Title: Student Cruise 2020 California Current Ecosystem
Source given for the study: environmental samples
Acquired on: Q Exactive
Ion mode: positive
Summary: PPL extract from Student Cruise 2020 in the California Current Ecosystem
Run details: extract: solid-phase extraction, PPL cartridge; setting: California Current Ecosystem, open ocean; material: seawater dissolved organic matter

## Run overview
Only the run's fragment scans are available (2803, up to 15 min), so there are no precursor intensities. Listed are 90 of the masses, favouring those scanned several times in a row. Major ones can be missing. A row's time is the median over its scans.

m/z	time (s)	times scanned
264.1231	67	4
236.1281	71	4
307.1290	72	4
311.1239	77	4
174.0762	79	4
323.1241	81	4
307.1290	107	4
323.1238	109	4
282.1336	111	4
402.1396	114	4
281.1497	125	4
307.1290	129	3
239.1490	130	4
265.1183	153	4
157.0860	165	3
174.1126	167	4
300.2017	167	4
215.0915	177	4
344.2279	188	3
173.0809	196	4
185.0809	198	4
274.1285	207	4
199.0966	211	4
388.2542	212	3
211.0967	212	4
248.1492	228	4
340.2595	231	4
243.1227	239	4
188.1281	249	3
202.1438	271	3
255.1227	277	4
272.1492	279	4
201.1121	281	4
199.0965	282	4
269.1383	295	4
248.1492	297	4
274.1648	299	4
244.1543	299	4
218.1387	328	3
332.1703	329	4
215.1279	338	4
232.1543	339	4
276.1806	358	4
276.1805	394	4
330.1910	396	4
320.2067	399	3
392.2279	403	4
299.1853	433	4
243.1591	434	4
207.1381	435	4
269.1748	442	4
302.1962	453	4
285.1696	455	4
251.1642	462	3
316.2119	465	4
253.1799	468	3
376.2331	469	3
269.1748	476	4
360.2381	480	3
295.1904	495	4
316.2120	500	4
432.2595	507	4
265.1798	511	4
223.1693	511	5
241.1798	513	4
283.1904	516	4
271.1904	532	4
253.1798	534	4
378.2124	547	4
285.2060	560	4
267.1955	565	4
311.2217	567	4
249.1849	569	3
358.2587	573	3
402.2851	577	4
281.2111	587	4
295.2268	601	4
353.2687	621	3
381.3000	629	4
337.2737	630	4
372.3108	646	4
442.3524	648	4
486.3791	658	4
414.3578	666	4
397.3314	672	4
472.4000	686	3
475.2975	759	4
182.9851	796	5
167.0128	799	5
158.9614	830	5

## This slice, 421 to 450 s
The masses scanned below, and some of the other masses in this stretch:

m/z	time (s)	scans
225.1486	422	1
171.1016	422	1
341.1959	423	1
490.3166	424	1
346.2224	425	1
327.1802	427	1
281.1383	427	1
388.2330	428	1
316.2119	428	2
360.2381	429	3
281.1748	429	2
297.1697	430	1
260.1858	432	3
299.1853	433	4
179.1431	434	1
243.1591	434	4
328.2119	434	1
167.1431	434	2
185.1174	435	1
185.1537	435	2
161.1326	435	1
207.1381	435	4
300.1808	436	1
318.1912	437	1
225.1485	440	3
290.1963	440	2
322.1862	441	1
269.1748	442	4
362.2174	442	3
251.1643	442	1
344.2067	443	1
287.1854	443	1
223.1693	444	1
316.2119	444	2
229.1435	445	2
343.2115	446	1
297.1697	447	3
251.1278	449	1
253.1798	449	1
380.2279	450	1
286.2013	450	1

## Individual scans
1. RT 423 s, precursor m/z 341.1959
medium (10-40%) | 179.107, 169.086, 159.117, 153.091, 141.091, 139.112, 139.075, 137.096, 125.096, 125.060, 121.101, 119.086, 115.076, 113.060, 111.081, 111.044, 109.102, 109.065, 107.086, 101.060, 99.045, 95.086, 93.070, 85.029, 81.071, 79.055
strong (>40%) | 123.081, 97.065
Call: Tentative composition C18H29O6+.
Peak assignments:
79.055: C6H7+
81.071: C6H9+
85.029: C4H5O2+
93.070: C7H9+
95.086: C7H11+
97.065: C6H9O+
99.045: C5H7O2+
101.060: C5H9O2+
107.086: C8H11+
109.065: C7H9O+
109.102: C8H13+
111.044: C6H7O2+
111.081: C7H11O+
113.060: C6H9O2+
115.076: C6H11O2+
119.086: C9H11+
125.060: C7H9O2+
139.112: C9H15O+
141.091: C8H13O2+
153.091: C9H13O2+
159.117: C12H15+
169.086: C9H13O3+
179.107: C11H15O2+

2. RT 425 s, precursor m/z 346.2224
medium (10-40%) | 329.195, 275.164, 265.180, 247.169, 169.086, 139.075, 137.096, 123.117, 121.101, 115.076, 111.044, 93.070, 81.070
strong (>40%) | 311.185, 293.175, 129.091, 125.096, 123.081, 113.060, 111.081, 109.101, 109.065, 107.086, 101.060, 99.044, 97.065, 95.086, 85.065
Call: Composition C17H32NO6+; not identified further.
Peak assignments:
81.070: C6H9+
85.065: C5H9O+
93.070: C7H9+
95.086: C7H11+
97.065: C6H9O+
99.044: C5H7O2+
101.060: C5H9O2+
107.086: C8H11+
109.065: C7H9O+
109.101: C8H13+
111.044: C6H7O2+
111.081: C7H11O+
113.060: C6H9O2+
115.076: C6H11O2+
129.091: C7H13O2+
169.086: C9H13O3+
247.169: C16H23O2+
265.180: C16H25O3+
275.164: C17H23O3+
293.175: C17H25O4+ (loss of 2 H2O + NH3)

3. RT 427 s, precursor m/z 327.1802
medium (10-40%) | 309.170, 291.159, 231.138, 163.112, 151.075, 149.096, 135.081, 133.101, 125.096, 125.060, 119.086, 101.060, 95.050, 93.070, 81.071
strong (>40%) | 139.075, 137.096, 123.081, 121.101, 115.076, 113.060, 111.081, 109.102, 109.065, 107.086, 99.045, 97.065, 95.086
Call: Tentative composition C17H27O6+. Another ion of the same compound would help confirm this.
Peak assignments:
81.071: C6H9+
93.070: C7H9+
95.050: C6H7O+
95.086: C7H11+
97.065: C6H9O+
99.045: C5H7O2+
101.060: C5H9O2+
107.086: C8H11+
109.065: C7H9O+
109.102: C8H13+
111.081: C7H11O+
113.060: C6H9O2+
115.076: C6H11O2+
119.086: C9H11+
125.060: C7H9O2+
135.081: C9H11O+
149.096: C10H13O+
151.075: C9H11O2+
163.112: C11H15O+
231.138: C15H19O2+
291.159: C17H23O4+ (loss of 2 H2O)
309.170: C17H25O5+ (loss of H2O)

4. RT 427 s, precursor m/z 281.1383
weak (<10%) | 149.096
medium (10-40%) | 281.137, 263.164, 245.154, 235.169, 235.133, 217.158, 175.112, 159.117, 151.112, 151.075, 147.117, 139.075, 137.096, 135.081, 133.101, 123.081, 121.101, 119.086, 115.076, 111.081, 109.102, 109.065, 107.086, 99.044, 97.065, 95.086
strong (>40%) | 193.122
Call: Composition C15H21O5+; not identified further.
Peak assignments:
95.086: C7H11+
97.065: C6H9O+
99.044: C5H7O2+
107.086: C8H11+
109.065: C7H9O+
109.102: C8H13+
111.081: C7H11O+
115.076: C6H11O2+
119.086: C9H11+
135.081: C9H11O+
149.096: C10H13O+
151.075: C9H11O2+
151.112: C10H15O+
159.117: C12H15+
175.112: C12H15O+
193.122: C12H17O2+ (loss of C3H4O3)
235.133: C14H19O3+ (loss of CH2O2)
281.137: C15H21O5+ (precursor)

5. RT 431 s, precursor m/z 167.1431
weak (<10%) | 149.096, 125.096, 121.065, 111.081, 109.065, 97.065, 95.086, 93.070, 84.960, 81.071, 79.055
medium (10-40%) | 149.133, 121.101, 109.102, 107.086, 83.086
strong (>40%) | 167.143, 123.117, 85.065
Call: Composition C11H19O+; not identified further.
Peak assignments:
79.055: C6H7+ (loss of C5H12O)
81.071: C6H9+ (loss of C5H10O)
83.086: C6H11+ (loss of C5H8O)
85.065: C5H9O+ (loss of C6H10)
93.070: C7H9+ (loss of C4H10O)
95.086: C7H11+ (loss of C4H8O)
97.065: C6H9O+ (loss of C5H10)
107.086: C8H11+ (loss of C3H8O)
109.065: C7H9O+ (loss of C4H10)
109.102: C8H13+ (loss of C3H6O)
111.081: C7H11O+ (loss of C4H8)
149.133: C11H17+ (loss of H2O)
167.143: C11H19O+ (precursor)

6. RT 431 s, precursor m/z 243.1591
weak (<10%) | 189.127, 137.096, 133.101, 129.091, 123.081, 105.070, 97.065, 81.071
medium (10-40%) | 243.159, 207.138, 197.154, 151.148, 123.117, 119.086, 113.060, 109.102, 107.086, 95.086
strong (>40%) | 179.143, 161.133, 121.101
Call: Level 3: related to the [M+H]+ ion of Dodecanedioic acid, O=C(O)CCCCCCCCCCC(=O)O, with +C (+12.0000 Da). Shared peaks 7, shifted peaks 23. So [M+H]+ of C13H22O4. Treat the relationship as a lead only.
Peak assignments:
81.071: C6H9+
95.086: C7H11+
97.065: C6H9O+
105.070: C8H9+
107.086: C8H11+
109.102: C8H13+
113.060: C6H9O2+
119.086: C9H11+
129.091: C7H13O2+
161.133: C12H17+
179.143: C12H19O+ (loss of CH2O2 + H2O)
189.127: C13H17O+ (loss of 3 H2O)
197.154: C12H21O2+ (loss of CH2O2)
207.138: C13H19O2+ (loss of 2 H2O)
243.159: C13H23O4+ (precursor)

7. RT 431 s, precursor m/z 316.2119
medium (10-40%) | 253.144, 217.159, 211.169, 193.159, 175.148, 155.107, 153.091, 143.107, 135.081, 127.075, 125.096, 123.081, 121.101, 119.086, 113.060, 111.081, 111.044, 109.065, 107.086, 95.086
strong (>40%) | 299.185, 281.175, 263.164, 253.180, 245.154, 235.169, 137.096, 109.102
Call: Ion C16H30NO5+, likely [M+NH4]+ of C16H26O5; structure open.
Peak assignments:
95.086: C7H11+
107.086: C8H11+
109.065: C7H9O+
109.102: C8H13+
111.044: C6H7O2+
111.081: C7H11O+
113.060: C6H9O2+
119.086: C9H11+
127.075: C7H11O2+
135.081: C9H11O+
143.107: C8H15O2+
153.091: C9H13O2+
155.107: C9H15O2+
175.148: C13H19+
193.159: C13H21O+
211.169: C13H23O2+
217.159: C15H21O+
235.169: C15H23O2+
245.154: C16H21O2+
253.144: C14H21O4+
253.180: C15H25O3+ (loss of CH5NO2)
263.164: C16H23O3+ (loss of 2 H2O + NH3)

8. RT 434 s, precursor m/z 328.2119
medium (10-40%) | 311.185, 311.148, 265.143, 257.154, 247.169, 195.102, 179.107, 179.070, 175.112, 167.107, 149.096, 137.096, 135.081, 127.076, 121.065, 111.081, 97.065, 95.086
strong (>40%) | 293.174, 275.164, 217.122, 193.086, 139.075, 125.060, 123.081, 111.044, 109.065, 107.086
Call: Ion C17H30NO5+, likely [M+NH4]+ of C17H26O5; structure open.
Peak assignments:
95.086: C7H11+
97.065: C6H9O+
107.086: C8H11+
109.065: C7H9O+
111.044: C6H7O2+
111.081: C7H11O+
121.065: C8H9O+
125.060: C7H9O2+
127.076: C7H11O2+
135.081: C9H11O+
149.096: C10H13O+
167.107: C10H15O2+
175.112: C12H15O+
179.070: C10H11O3+
179.107: C11H15O2+
195.102: C11H15O3+
217.122: C14H17O2+
247.169: C16H23O2+
257.154: C17H21O2+
265.143: C15H21O4+

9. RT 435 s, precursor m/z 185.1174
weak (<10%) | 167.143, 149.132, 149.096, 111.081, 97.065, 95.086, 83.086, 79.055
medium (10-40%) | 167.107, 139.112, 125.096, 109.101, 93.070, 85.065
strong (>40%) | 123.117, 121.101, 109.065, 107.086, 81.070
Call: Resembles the [M+H]+ spectrum of Loliolide (CC1(C)CC(O)CC2(C)OC(=O)C=C12, m/z 197.1172); the precursor differs by -C. (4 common, 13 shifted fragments) Ion C10H17O3+, neutral C10H16O3. The link is tentative.
Peak assignments:
79.055: C6H7+
81.070: C6H9+
83.086: C6H11+
93.070: C7H9+ (loss of C3H8O3)
95.086: C7H11+ (loss of C3H6O3)
97.065: C6H9O+ (loss of C4H8O2)
107.086: C8H11+ (loss of C2H6O3)
109.065: C7H9O+ (loss of C3H8O2)
109.101: C8H13+ (loss of C2H4O3)
111.081: C7H11O+ (loss of C3H6O2)
139.112: C9H15O+ (loss of CH2O2)
149.096: C10H13O+ (loss of 2 H2O)
167.107: C10H15O2+ (loss of H2O)

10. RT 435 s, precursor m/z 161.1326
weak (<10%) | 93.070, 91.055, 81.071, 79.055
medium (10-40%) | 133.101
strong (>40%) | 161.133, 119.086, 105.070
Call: Composition C12H17+; not identified further.
Peak assignments:
79.055: C6H7+ (loss of C6H10)
81.071: C6H9+ (loss of C6H8)
91.055: C7H7+ (loss of C5H10)
93.070: C7H9+ (loss of C5H8)
105.070: C8H9+ (loss of C4H8)
119.086: C9H11+ (loss of C3H6)
161.133: C12H17+ (precursor)

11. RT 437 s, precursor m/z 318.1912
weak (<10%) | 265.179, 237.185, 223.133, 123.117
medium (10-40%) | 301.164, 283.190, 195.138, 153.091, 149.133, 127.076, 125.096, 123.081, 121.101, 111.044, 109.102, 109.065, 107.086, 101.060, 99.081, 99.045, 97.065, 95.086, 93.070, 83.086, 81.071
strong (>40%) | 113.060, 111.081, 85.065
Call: Tentative composition C15H28NO6+. A better scan would help confirm this.
Peak assignments:
81.071: C6H9+
83.086: C6H11+
85.065: C5H9O+
93.070: C7H9+
95.086: C7H11+
97.065: C6H9O+
99.045: C5H7O2+
99.081: C6H11O+
101.060: C5H9O2+
107.086: C8H11+
109.065: C7H9O+
109.102: C8H13+
111.044: C6H7O2+
111.081: C7H11O+
113.060: C6H9O2+
127.076: C7H11O2+
149.133: C11H17+
153.091: C9H13O2+
195.138: C12H19O2+
223.133: C13H19O3+

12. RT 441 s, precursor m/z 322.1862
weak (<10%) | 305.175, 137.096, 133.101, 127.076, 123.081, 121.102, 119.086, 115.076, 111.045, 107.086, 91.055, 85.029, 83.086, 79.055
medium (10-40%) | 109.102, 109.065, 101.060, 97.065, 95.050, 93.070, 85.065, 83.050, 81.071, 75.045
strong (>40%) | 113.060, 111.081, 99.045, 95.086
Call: Ion C14H28NO7+, likely [M+NH4]+ of C14H24O7; structure open.
Peak assignments:
75.045: C3H7O2+
79.055: C6H7+
81.071: C6H9+
83.050: C5H7O+
83.086: C6H11+
85.029: C4H5O2+
85.065: C5H9O+
91.055: C7H7+
93.070: C7H9+
95.050: C6H7O+
95.086: C7H11+
97.065: C6H9O+
99.045: C5H7O2+
101.060: C5H9O2+
107.086: C8H11+
109.065: C7H9O+
109.102: C8H13+
111.045: C6H7O2+
111.081: C7H11O+
113.060: C6H9O2+
115.076: C6H11O2+
119.086: C9H11+
127.076: C7H11O2+

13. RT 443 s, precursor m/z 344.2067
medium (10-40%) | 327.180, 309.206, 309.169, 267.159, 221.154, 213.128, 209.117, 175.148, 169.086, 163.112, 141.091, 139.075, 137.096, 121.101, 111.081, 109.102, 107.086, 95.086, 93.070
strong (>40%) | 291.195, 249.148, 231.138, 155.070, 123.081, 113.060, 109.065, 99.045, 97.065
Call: Ion C17H30NO6+, likely [M+NH4]+ of C17H26O6; structure open.
Peak assignments:
93.070: C7H9+
95.086: C7H11+
97.065: C6H9O+
99.045: C5H7O2+
107.086: C8H11+
109.065: C7H9O+
109.102: C8H13+
111.081: C7H11O+
113.060: C6H9O2+
141.091: C8H13O2+
155.070: C8H11O3+
163.112: C11H15O+
169.086: C9H13O3+
175.148: C13H19+
209.117: C12H17O3+
213.128: C15H17O+
221.154: C14H21O2+
231.138: C15H19O2+
249.148: C15H21O3+
267.159: C15H23O4+ (loss of C2H7NO2)

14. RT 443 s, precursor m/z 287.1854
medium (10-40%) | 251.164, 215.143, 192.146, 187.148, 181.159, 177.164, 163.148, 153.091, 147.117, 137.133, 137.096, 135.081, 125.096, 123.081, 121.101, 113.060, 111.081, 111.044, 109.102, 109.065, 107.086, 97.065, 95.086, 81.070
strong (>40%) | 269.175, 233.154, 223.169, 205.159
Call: Composition C15H27O5+; not identified further.
Peak assignments:
81.070: C6H9+
95.086: C7H11+
97.065: C6H9O+
107.086: C8H11+
109.065: C7H9O+
109.102: C8H13+
111.044: C6H7O2+
111.081: C7H11O+
113.060: C6H9O2+
135.081: C9H11O+
137.133: C10H17+
153.091: C9H13O2+
163.148: C12H19+
177.164: C13H21+
181.159: C12H21O+
187.148: C14H19+
205.159: C14H21O+
215.143: C15H19O+
223.169: C14H23O2+ (loss of CH2O2 + H2O)
233.154: C15H21O2+ (loss of 3 H2O)
251.164: C15H23O3+ (loss of 2 H2O)
269.175: C15H25O4+ (loss of H2O)

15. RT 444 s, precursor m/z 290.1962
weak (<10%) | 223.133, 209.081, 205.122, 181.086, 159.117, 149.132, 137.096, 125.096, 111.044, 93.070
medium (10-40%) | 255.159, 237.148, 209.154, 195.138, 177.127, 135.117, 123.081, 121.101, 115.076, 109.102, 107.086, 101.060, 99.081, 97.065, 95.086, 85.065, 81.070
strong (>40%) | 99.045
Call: Ion C14H28NO5+, likely [M+NH4]+ of C14H24O5; structure open.
Peak assignments:
81.070: C6H9+
85.065: C5H9O+
93.070: C7H9+
95.086: C7H11+
97.065: C6H9O+
99.045: C5H7O2+
99.081: C6H11O+
101.060: C5H9O2+
107.086: C8H11+
109.102: C8H13+
111.044: C6H7O2+
115.076: C6H11O2+
149.132: C11H17+
159.117: C12H15+
177.127: C12H17O+
195.138: C12H19O2+
205.122: C13H17O2+
209.154: C13H21O2+
223.133: C13H19O3+
237.148: C14H21O3+ (loss of 2 H2O + NH3)
255.159: C14H23O4+ (loss of H2O + NH3)

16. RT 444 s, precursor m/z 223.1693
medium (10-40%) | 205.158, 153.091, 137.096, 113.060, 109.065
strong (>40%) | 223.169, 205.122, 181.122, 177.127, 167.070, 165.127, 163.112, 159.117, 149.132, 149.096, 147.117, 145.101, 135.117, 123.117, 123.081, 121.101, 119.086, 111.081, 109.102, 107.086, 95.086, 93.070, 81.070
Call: Composition C14H23O2+; not identified further.
Peak assignments:
81.070: C6H9+
93.070: C7H9+
95.086: C7H11+
107.086: C8H11+
109.065: C7H9O+
109.102: C8H13+
111.081: C7H11O+
113.060: C6H9O2+
119.086: C9H11+
145.101: C11H13+
149.096: C10H13O+ (loss of C4H10O)
149.132: C11H17+ (loss of C3H6O2)
153.091: C9H13O2+ (loss of C5H10)
159.117: C12H15+
163.112: C11H15O+ (loss of C3H8O)
165.127: C11H17O+ (loss of C3H6O)
177.127: C12H17O+ (loss of C2H6O)
181.122: C11H17O2+ (loss of C3H6)
205.158: C14H21O+ (loss of H2O)
223.169: C14H23O2+ (precursor)

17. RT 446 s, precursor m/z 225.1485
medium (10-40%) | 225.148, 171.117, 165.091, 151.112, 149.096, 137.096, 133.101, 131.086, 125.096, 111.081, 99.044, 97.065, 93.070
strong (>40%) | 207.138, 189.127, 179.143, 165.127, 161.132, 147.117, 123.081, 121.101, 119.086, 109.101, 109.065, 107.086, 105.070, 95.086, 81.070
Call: Level 3: related to the [M+H]+ ion of 7-methylidene-10-oxo-4-propan-2-ylundec-5-enoic acid, C=C(C=CC(CCC(=O)O)C(C)C)CCC(C)=O, with -C2H4 (-28.0313 Da). (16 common, 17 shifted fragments) Ion C13H21O3+, neutral C13H20O3. The scaffold is a hypothesis.
Peak assignments:
81.070: C6H9+
93.070: C7H9+
95.086: C7H11+
97.065: C6H9O+
99.044: C5H7O2+
105.070: C8H9+
107.086: C8H11+
109.065: C7H9O+
109.101: C8H13+
111.081: C7H11O+
119.086: C9H11+
131.086: C10H11+
149.096: C10H13O+ (loss of C3H8O2)
161.132: C12H17+ (loss of CH2O2 + H2O)
165.091: C10H13O2+ (loss of C3H8O)
165.127: C11H17O+ (loss of C2H4O2)
171.117: C13H15+ (loss of 3 H2O)
189.127: C13H17O+ (loss of 2 H2O)
207.138: C13H19O2+ (loss of H2O)
225.148: C13H21O3+ (precursor)

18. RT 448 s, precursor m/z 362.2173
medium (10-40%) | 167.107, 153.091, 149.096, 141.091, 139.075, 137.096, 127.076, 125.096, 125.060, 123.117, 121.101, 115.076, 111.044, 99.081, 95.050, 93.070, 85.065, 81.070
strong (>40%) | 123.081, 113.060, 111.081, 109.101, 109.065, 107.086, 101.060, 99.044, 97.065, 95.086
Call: Ion C17H32NO7+, likely [M+NH4]+ of C17H28O7; structure open.
Peak assignments:
81.070: C6H9+
85.065: C5H9O+
93.070: C7H9+
95.050: C6H7O+
95.086: C7H11+
97.065: C6H9O+
99.044: C5H7O2+
99.081: C6H11O+
101.060: C5H9O2+
107.086: C8H11+
109.065: C7H9O+
109.101: C8H13+
111.044: C6H7O2+
111.081: C7H11O+
113.060: C6H9O2+
115.076: C6H11O2+
125.060: C7H9O2+
127.076: C7H11O2+
141.091: C8H13O2+
149.096: C10H13O+
153.091: C9H13O2+
167.107: C10H15O2+

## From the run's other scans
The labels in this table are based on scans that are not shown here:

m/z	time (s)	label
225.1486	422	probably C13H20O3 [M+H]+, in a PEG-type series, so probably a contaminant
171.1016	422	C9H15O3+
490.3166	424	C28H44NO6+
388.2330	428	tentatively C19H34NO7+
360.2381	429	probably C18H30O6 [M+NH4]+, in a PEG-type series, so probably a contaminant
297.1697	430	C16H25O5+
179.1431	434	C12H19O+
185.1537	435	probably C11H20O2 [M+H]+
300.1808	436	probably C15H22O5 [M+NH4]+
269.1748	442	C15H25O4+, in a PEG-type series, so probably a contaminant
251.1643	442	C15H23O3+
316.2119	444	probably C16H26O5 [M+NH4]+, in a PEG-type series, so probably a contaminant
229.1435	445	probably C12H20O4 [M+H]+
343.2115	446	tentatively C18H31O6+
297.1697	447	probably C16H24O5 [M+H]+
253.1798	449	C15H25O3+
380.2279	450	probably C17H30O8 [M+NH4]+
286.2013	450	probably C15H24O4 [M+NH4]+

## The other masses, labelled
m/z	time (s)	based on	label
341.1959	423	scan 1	tentatively C18H29O6+
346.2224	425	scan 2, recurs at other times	C17H32NO6+ (perhaps background, or a peak's tail)
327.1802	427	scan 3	tentatively C17H27O6+
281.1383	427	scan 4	C15H21O5+
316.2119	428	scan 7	probably C16H26O5 [M+NH4]+, in a PEG-type series, so probably a contaminant
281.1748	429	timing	probably [M+H-H2O]+ of the molecule that gives 316.2119 (C16H26O5), in a PEG-type series, so probably a contaminant
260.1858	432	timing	probably [M+NH4]+ of the molecule that gives 243.1591 (C13H22O4)
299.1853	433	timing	probably [M+H]+ of the molecule that gives 316.2119 (C16H26O5), in a PEG-type series, so probably a contaminant
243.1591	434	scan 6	probably C13H22O4 [M+H]+
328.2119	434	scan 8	probably C17H26O5 [M+NH4]+
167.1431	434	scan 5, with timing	probably [M+H-H2O]+ of the molecule that gives 185.1537 (C11H20O2)
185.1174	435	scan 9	probably C10H16O3 [M+H]+
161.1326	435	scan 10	C12H17+
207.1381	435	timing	probably [M+H-H2O]+ of the molecule that gives 225.1485 (C13H20O3), in a PEG-type series, so probably a contaminant
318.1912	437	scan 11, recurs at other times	tentatively C15H28NO6+ (perhaps background, or a peak's tail)
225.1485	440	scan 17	probably C13H20O3 [M+H]+, in a PEG-type series, so probably a contaminant
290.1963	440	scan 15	probably C14H24O5 [M+NH4]+
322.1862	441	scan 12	probably C14H24O7 [M+NH4]+
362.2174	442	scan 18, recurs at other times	probably C17H28O7 [M+NH4]+ (perhaps background, or a peak's tail)
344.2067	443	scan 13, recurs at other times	probably C17H26O6 [M+NH4]+ (perhaps background, or a peak's tail)
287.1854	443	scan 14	C15H27O5+
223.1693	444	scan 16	C14H23O2+
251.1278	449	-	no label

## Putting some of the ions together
- At 428 s, 3 masses probably come from one molecule, C16H26O5, in a PEG-type series, so probably a contaminant: 316.2119 [M+NH4]+, 299.1853 [M+H]+ and 281.1748 [M+H-H2O]+.
- At 434 s, 2 masses probably come from one molecule, C13H22O4: 243.1591 [M+H]+ and 260.1858 [M+NH4]+.
- At 435 s, 2 masses probably come from one molecule, C11H20O2: 185.1537 [M+H]+ and 167.1431 [M+H-H2O]+.
- At 440 s, 2 masses probably come from one molecule, C13H20O3, in a PEG-type series, so probably a contaminant: 225.1485 [M+H]+ and 207.1381 [M+H-H2O]+.